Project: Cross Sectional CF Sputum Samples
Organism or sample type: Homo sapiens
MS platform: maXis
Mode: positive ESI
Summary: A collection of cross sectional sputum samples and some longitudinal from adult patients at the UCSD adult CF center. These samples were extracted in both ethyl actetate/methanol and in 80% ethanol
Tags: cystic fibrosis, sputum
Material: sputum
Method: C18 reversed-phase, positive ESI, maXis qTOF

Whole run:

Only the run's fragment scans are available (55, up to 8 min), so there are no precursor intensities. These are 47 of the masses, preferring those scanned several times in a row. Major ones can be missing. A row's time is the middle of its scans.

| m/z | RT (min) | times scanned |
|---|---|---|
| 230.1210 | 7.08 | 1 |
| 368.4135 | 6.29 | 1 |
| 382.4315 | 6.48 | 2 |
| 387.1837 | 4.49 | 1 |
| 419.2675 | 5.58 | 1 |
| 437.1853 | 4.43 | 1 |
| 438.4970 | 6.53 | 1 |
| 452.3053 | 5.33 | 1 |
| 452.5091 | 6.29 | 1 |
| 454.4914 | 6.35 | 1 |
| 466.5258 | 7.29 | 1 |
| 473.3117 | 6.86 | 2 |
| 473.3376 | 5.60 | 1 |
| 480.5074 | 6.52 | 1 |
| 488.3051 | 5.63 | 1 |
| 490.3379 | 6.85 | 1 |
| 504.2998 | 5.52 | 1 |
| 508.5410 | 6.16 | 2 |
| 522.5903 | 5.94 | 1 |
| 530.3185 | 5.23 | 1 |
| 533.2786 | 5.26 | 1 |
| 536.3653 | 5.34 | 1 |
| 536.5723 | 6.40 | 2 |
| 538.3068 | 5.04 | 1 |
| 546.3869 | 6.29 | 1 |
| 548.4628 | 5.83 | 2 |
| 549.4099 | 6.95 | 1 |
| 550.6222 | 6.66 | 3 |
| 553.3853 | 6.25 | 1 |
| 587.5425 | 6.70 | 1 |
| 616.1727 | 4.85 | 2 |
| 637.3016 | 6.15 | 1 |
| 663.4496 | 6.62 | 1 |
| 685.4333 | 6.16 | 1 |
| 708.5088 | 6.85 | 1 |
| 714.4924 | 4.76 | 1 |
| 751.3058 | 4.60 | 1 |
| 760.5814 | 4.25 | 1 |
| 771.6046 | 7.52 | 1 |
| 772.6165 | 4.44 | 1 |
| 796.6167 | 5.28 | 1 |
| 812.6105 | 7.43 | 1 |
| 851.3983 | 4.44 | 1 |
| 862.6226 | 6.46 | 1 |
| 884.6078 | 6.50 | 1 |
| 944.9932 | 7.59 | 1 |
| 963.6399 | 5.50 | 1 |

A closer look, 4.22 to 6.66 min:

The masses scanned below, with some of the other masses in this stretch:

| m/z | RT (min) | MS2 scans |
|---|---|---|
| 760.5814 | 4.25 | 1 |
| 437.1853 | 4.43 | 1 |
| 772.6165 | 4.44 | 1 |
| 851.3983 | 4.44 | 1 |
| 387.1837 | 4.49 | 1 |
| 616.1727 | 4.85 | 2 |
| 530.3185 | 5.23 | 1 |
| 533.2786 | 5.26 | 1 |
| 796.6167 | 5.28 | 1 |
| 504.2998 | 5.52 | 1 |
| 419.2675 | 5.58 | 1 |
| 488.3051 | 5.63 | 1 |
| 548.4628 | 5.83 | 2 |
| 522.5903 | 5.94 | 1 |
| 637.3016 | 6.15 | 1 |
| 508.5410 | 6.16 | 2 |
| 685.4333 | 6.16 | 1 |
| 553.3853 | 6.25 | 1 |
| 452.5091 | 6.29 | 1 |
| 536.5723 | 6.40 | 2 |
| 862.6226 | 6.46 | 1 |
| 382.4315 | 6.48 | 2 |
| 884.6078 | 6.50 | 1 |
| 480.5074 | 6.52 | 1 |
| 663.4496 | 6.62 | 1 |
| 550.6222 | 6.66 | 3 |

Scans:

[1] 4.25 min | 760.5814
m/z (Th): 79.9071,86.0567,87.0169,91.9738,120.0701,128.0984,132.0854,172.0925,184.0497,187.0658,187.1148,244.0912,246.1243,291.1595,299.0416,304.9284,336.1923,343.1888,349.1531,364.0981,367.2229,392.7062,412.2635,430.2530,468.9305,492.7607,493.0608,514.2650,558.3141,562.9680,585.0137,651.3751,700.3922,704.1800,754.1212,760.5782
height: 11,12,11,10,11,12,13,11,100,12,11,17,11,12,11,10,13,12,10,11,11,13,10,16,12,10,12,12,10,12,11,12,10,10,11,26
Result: Tentative composition C42H83NO8P+.

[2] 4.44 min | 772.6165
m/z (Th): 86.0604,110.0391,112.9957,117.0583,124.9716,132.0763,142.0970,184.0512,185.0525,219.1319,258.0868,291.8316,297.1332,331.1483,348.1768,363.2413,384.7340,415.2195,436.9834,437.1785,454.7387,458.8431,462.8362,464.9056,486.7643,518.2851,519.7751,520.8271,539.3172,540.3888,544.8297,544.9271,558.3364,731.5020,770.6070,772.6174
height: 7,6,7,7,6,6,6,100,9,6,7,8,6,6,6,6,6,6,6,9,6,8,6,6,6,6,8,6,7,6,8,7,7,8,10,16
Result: By mass alone: 142.0970 C6H12N3O+, 86.0604 C4H8NO+.

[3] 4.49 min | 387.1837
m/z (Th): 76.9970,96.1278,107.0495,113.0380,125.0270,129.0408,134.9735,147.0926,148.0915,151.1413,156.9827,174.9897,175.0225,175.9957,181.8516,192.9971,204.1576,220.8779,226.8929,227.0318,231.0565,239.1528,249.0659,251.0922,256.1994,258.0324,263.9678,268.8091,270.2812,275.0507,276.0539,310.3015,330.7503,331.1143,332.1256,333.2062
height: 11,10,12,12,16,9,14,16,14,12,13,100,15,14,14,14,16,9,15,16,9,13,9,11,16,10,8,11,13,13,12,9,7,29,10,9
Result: By mass alone: 113.0380 C9H5+, 107.0495 C7H7O+.

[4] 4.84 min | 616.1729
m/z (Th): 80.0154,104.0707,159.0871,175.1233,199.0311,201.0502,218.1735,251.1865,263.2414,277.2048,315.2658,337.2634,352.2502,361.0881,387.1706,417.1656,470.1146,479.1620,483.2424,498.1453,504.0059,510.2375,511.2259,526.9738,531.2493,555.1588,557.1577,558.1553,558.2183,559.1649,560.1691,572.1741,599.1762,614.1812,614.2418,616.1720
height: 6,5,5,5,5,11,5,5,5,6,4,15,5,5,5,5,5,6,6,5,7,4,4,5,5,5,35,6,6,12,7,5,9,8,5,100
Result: Neutral losses: C6H10O4 to 470.1146. By mass alone: 104.0707 C4H10NO2+.

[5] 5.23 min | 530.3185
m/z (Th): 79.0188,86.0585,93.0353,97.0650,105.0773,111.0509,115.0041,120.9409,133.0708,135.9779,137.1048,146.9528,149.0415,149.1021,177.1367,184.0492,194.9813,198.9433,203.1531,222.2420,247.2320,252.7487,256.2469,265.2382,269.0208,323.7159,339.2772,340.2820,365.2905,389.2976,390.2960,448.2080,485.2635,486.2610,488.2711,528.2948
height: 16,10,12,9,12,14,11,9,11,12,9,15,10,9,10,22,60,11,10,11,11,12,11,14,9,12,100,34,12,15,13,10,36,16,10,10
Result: Neutral losses: C2H7N to 485.2635, C2H8NO4P to 389.2976. By mass alone: 79.0188 C5H3O+.

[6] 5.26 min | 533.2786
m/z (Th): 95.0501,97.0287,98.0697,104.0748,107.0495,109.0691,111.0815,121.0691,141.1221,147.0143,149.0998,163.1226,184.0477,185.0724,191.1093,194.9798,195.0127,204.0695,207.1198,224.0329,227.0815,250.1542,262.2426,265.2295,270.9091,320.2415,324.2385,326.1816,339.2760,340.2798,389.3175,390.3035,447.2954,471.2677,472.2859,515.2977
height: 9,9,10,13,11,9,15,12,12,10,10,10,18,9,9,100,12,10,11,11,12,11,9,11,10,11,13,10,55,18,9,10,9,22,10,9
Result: By mass alone: 163.1226 C10H15N2+, 111.0815 C7H11O+, 107.0495 C7H7O+, 95.0501 C6H7O+.

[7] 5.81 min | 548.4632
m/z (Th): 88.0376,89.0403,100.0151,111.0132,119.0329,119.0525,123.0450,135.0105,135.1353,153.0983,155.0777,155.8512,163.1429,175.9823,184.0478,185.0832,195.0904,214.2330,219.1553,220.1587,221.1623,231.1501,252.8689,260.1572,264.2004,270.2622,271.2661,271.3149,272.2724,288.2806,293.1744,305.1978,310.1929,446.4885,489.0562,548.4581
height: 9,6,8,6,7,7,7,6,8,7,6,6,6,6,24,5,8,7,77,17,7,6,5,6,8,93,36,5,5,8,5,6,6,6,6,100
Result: By mass alone: 123.0450 C7H7O2+.

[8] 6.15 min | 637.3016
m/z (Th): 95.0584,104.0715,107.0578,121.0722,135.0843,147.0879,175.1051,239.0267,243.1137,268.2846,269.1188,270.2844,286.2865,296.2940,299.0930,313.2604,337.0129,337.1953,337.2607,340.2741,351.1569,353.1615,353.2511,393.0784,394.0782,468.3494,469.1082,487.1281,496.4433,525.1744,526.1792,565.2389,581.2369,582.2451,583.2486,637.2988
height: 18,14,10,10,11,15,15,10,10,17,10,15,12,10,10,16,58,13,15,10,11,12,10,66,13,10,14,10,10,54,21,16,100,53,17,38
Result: Neutral losses: C4H8 to 581.2369. By mass alone: 104.0715 C4H10NO2+.

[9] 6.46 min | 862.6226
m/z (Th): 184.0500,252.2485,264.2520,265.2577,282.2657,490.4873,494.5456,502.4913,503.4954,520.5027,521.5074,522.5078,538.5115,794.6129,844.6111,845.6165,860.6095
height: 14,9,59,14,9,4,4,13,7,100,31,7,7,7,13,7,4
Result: The ion is C46H88NO13+.

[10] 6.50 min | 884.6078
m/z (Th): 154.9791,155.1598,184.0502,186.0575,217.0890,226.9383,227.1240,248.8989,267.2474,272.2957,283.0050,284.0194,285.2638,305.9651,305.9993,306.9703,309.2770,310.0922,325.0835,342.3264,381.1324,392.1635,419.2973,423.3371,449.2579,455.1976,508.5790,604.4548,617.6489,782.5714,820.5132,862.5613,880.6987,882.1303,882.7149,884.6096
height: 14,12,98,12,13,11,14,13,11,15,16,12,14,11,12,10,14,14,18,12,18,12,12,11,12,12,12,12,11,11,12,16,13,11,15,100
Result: Probably Hex2Cer 34:1;O2, C46H87NO13, as [M+Na]+. This ion alone may not settle the call. Estimated probability 0.81.
Annotated peaks: 217.0890: C16H11N+•; 227.1240: C10H20NaO4+; 272.2957: C17H38NO+; 310.0922: C14H16NO7+; 423.3371: C25H45NO4+•; 508.5790: C35H74N+; 604.4548: C34H63NNaO6+; 782.5714: C42H81NNaO10+; 884.6096: C46H87NNaO13+ (precursor)

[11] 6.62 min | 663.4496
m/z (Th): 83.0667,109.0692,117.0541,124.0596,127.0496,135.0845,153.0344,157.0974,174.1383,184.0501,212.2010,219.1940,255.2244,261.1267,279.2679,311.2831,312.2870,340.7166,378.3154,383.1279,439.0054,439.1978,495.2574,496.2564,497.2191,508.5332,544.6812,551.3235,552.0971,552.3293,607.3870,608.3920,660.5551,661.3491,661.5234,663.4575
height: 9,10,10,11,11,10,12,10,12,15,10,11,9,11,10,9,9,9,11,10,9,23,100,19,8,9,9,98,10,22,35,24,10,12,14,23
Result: Tentative composition C42H64O4P+. Much of the strong signal is not assigned to this ion.

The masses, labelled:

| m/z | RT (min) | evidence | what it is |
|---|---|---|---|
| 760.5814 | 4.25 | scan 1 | tentatively C42H83NO8P+ |
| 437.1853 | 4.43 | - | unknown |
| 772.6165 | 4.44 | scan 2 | unknown |
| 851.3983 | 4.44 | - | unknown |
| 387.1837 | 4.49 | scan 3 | unknown |
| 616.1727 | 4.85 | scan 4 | unknown |
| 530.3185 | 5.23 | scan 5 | unknown |
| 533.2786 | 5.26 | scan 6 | unknown |
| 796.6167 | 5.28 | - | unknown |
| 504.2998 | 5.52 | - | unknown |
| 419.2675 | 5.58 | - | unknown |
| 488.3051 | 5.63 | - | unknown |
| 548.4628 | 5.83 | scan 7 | unknown |
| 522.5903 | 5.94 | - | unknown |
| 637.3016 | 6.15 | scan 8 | unknown |
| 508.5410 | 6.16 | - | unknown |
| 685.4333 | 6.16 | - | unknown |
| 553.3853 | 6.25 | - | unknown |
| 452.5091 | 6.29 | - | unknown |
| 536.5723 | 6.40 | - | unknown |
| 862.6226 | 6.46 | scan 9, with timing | probably [M+H]+ of the molecule that gives 884.6078 (likely Hex2Cer 34:1;O2) |
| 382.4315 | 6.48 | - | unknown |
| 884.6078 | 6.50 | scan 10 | likely Hex2Cer 34:1;O2, C46H87NO13 [M+Na]+ |
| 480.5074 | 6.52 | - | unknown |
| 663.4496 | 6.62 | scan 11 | tentatively C42H64O4P+ (the spectrum may be mixed) |
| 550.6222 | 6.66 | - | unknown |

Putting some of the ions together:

- At 6.50 min, 2 masses probably come from one molecule, likely Hex2Cer 34:1;O2 (C46H87NO13): 884.6078 [M+Na]+ and 862.6226 [M+H]+.